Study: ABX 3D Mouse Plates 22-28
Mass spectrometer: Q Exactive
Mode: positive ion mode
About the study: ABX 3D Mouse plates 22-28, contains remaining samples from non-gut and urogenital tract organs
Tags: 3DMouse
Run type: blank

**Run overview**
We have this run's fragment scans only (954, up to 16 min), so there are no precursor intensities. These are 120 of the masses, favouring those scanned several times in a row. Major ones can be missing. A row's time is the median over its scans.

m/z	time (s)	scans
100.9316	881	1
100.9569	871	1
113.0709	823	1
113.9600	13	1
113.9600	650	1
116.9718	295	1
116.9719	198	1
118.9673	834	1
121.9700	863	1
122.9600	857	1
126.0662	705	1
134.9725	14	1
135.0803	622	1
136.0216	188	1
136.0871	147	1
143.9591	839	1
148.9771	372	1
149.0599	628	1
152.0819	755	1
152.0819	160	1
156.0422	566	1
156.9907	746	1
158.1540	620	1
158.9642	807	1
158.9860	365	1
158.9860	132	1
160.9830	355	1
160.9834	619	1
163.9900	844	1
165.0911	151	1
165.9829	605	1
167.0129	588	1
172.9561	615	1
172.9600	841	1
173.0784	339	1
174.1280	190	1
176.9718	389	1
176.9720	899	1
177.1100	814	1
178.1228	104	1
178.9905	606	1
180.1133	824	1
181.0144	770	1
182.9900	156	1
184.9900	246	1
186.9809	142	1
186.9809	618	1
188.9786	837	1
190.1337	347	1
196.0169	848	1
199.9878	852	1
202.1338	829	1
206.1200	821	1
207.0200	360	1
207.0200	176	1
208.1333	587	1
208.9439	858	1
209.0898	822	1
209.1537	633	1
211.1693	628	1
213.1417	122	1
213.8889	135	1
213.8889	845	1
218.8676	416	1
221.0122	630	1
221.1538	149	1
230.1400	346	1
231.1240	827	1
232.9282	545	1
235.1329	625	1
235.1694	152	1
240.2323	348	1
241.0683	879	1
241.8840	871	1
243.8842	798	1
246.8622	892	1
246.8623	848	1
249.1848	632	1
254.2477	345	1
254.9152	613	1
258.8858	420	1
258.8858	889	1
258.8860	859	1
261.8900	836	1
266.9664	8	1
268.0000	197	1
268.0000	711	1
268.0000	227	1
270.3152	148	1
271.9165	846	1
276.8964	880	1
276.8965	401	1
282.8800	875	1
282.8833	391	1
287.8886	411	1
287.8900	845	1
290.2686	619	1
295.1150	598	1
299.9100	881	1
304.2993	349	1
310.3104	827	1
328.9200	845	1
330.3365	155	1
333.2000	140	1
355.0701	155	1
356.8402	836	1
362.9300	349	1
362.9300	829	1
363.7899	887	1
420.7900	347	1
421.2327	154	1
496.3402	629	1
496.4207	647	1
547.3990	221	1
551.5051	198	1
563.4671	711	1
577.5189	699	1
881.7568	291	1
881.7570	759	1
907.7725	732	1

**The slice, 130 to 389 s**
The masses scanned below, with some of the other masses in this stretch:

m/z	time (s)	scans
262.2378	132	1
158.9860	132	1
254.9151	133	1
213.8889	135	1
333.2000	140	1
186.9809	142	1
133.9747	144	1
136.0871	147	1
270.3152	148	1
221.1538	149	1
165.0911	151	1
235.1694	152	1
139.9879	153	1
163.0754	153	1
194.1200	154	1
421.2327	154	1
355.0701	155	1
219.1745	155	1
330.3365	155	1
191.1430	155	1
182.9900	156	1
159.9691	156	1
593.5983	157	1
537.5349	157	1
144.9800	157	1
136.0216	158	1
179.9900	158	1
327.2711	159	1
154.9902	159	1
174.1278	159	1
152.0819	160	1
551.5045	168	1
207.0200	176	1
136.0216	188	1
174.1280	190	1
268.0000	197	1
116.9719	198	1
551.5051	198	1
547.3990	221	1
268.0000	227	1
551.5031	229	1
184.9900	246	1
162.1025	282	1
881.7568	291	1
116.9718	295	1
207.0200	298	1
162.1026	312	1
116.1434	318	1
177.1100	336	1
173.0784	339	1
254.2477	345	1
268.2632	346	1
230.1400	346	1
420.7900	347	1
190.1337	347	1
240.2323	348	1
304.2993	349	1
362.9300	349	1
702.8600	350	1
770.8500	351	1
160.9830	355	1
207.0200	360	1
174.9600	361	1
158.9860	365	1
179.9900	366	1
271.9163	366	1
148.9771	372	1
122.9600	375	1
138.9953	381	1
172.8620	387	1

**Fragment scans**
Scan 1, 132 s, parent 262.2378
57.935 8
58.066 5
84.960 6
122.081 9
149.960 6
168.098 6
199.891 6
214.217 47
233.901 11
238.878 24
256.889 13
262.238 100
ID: Ion formula probably C14H32NO3+. A better scan would help confirm this.

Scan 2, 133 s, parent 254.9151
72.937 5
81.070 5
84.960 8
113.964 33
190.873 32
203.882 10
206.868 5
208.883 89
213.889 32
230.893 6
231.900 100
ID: Likely inorganic or metal-containing ion.

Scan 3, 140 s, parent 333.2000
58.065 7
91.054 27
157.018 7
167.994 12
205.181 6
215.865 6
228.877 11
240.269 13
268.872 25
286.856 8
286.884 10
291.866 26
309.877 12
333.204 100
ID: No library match. Formula: undetermined.

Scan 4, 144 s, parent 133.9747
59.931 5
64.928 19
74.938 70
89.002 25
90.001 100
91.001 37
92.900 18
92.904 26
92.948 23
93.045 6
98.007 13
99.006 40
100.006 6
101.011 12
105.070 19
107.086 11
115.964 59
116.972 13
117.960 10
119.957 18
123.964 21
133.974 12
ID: Likely inorganic or metal-containing ion. A better scan would help confirm this.

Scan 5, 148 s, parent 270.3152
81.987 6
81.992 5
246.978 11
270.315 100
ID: Ion formula probably C18H40N+.

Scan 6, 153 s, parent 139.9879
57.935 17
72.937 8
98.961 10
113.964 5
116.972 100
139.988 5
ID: Reads as nickel adduct ion (NiC4H6N2+).

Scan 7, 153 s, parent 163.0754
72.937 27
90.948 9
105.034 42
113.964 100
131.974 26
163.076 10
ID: The ion is C10H11O2+. Much of the strong signal is not assigned to this ion.

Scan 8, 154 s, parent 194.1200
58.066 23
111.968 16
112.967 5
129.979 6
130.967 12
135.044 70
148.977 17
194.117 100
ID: Ion C11H16NO2+, likely [M+H]+ of C11H15NO2; structure open.
Peak formulas, by exact mass:
m/z 194.117 C11H16NO2+ precursor
m/z 135.044 C8H7O2+ (loss of C3H9N)
m/z 58.066 C3H8N+ (loss of C8H8O2)
Structure candidates for C11H15NO2 [M+H]+, most likely first:
Butyl 4-aminobenzoate, CCCCOC(=O)c1ccc(N)cc1 7%
CNC(C)Cc1cccc(C(=O)O)c1 (in silico) 3%
1,3-Benzodioxolylbutanamine, CCC(N)Cc1ccc2c(c1)OCO2 3%
other 87%

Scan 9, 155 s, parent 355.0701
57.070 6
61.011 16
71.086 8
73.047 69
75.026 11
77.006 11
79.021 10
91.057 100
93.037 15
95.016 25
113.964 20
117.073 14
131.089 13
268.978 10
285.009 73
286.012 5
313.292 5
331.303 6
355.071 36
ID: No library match. Formula: undetermined.

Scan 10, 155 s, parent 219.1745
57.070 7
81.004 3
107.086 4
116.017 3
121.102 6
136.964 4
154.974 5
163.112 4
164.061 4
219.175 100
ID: Ion C15H23O+, likely [M+H]+ of C15H22O; structure open.
Peak formulas, by exact mass:
m/z 219.175 C15H23O+ precursor
m/z 163.112 C11H15O+ (loss of C4H8)
m/z 121.102 C9H13+ (loss of C6H10O)
m/z 107.086 C8H11+ (loss of C7H12O)
m/z 57.070 C4H9+ (loss of C11H14O)
Structure candidates for C15H22O [M+H]+, most likely first:
Turmerone, CC(C)=CC(=O)CC(C)C1=CCC(C)=CC1 35%
CC1CCC23CCCC12C(C=O)=CC3(C)C 3%
other 62%

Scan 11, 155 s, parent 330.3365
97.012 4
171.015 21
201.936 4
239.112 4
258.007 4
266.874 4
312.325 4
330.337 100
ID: Ion formula probably C20H44NO2+.

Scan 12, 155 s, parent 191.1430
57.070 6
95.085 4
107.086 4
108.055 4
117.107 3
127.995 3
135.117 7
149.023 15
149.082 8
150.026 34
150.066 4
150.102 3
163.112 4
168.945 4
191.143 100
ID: The ion is C13H19O+. A better scan would help confirm this.

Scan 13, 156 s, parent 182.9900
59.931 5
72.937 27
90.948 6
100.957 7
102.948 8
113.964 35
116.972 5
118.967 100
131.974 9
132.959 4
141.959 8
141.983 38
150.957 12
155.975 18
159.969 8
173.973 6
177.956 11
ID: Likely inorganic or metal-containing ion.

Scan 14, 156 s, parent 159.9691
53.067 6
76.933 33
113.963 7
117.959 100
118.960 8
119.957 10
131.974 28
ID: Likely inorganic or metal-containing ion.

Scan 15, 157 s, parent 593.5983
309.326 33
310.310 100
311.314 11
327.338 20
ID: [M+H]+ of C38H76N2O2; a weak lead is CCCCCCCCCCCCCCCCCC(=O)NCCNC(=O)CCCCCCCCCCCCCCCCC or something close to it. Likely class: Fatty Acyls.
Peak formulas, by exact mass:
m/z 327.338 C20H43N2O+
m/z 310.310 C20H40NO+
m/z 309.326 C20H41N2+
Structure candidates for C38H76N2O2 [M+H]+, most likely first:
CCCCCCCCCCCCCCCCCC(=O)NCCNC(=O)CCCCCCCCCCCCCCCCC 44%
other 56%

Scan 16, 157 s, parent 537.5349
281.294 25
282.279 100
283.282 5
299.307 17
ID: [M+H]+ of C34H68N2O2; a weak lead is N-[2-(hexadecanoylamino)ethyl]hexadecanamide, CCCCCCCCCCCCCCCC(=O)NCCNC(=O)CCCCCCCCCCCCCCC or something close to it. Likely class: Fatty Acyls.
Peak formulas, by exact mass:
m/z 299.307 C18H39N2O+
m/z 282.279 C18H36NO+
m/z 281.294 C18H37N2+
Structure candidates for C34H68N2O2 [M+H]+, most likely first:
N-[2-(hexadecanoylamino)ethyl]hexadecanamide, CCCCCCCCCCCCCCCC(=O)NCCNC(=O)CCCCCCCCCCCCCCC 40%
other 60%

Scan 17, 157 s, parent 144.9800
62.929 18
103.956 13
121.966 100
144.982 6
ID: Likely inorganic or metal-containing ion. A better scan would help confirm this.

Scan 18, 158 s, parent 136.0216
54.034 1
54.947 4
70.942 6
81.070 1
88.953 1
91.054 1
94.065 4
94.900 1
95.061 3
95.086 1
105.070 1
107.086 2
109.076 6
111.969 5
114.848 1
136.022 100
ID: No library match. Formula: undetermined.

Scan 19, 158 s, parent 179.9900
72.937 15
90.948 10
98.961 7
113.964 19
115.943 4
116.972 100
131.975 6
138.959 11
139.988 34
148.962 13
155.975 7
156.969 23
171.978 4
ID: Likely inorganic or metal-containing ion.

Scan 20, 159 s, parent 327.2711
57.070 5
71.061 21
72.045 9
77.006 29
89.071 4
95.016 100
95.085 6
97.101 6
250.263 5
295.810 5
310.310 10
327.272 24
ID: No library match. Formula: undetermined.

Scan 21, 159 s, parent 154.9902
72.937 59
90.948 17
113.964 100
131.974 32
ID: Likely inorganic or metal-containing ion.

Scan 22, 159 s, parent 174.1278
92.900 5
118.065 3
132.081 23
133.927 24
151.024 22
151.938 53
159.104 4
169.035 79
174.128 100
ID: The ion is C12H16N+. Much of the strong signal is not assigned to this ion.

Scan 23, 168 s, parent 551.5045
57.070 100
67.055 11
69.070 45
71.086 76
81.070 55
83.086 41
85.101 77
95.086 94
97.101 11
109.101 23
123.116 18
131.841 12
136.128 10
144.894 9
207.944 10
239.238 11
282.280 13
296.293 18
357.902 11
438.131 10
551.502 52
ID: Ion formula probably C35H67O4+.
Peak formulas, by exact mass:
m/z 551.502 C35H67O4+ precursor
m/z 239.238 C16H31O+
m/z 123.116 C9H15+
m/z 109.101 C8H13+
m/z 97.101 C7H13+
m/z 95.086 C7H11+
m/z 85.101 C6H13+
m/z 83.086 C6H11+
m/z 81.070 C6H9+
m/z 71.086 C5H11+
m/z 69.070 C5H9+
m/z 67.055 C5H7+
m/z 57.070 C4H9+

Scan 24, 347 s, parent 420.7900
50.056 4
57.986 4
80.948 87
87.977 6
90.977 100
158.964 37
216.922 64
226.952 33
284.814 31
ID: Likely inorganic or metal-containing ion.

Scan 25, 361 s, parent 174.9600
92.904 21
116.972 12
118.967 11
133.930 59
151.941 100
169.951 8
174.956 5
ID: Likely inorganic or metal-containing ion.

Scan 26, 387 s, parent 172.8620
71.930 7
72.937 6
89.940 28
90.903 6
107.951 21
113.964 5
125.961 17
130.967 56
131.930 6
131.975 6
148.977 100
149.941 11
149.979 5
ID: Likely inorganic or metal-containing ion.

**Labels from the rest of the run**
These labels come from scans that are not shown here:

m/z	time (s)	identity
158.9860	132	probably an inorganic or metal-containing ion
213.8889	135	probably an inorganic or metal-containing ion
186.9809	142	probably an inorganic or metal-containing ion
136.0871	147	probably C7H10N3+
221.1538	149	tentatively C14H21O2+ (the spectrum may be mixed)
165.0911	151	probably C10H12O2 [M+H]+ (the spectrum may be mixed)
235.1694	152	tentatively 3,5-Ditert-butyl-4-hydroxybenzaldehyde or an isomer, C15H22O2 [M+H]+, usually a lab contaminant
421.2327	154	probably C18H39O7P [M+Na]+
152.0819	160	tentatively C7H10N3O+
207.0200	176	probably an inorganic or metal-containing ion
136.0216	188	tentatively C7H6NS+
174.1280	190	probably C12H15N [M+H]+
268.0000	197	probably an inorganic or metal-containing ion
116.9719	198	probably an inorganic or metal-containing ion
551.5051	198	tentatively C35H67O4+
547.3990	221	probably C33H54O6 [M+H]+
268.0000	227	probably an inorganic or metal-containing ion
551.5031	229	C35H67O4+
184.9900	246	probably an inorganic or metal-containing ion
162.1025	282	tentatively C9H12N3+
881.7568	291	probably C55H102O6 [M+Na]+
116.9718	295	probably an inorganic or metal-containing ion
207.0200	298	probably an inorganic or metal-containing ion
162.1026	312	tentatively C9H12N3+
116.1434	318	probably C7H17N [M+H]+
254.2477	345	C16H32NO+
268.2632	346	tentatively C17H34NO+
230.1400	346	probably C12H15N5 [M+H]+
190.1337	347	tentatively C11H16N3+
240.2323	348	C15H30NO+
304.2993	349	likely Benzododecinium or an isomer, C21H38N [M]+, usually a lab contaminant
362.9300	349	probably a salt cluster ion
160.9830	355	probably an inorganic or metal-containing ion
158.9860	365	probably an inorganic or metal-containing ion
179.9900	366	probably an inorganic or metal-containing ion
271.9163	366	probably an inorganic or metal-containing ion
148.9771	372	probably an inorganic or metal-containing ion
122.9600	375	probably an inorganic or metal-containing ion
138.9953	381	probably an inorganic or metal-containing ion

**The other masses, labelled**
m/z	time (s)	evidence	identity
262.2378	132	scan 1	tentatively C14H32NO3+
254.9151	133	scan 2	probably an inorganic or metal-containing ion
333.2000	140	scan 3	unknown
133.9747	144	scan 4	probably an inorganic or metal-containing ion
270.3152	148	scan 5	tentatively C18H40N+
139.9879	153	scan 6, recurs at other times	probably a nickel adduct ion (perhaps background, or a peak's tail)
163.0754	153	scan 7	probably C10H11O2+ (the spectrum may be mixed)
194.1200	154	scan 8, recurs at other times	probably C11H15NO2 [M+H]+ (perhaps background, or a peak's tail)
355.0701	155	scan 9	unknown
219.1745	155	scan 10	probably C15H22O [M+H]+
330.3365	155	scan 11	tentatively C20H44NO2+
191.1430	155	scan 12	probably C13H19O+
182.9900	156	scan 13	probably an inorganic or metal-containing ion
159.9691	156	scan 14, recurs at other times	probably an inorganic or metal-containing ion (perhaps background, or a peak's tail)
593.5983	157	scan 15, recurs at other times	tentatively CCCCCCCCCCCCCCCCCC(=O)NCCNC(=O)CCCCCCCCCCCCCCCCC or an isomer, C38H76N2O2 [M+H]+, usually a lab contaminant (perhaps background, or a peak's tail)
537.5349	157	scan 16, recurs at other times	tentatively N-[2-(hexadecanoylamino)ethyl]hexadecanamide or an isomer, C34H68N2O2 [M+H]+, usually a lab contaminant (perhaps background, or a peak's tail)
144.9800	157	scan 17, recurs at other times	probably an inorganic or metal-containing ion (perhaps background, or a peak's tail)
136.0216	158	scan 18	unknown
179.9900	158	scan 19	probably an inorganic or metal-containing ion
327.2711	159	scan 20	unknown
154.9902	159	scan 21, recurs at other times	probably an inorganic or metal-containing ion (perhaps background, or a peak's tail)
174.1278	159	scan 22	probably C12H16N+ (the spectrum may be mixed)
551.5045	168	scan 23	tentatively C35H67O4+
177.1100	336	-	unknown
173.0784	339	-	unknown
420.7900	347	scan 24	probably an inorganic or metal-containing ion
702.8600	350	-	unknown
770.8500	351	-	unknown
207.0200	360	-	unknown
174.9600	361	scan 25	probably an inorganic or metal-containing ion
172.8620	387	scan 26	probably an inorganic or metal-containing ion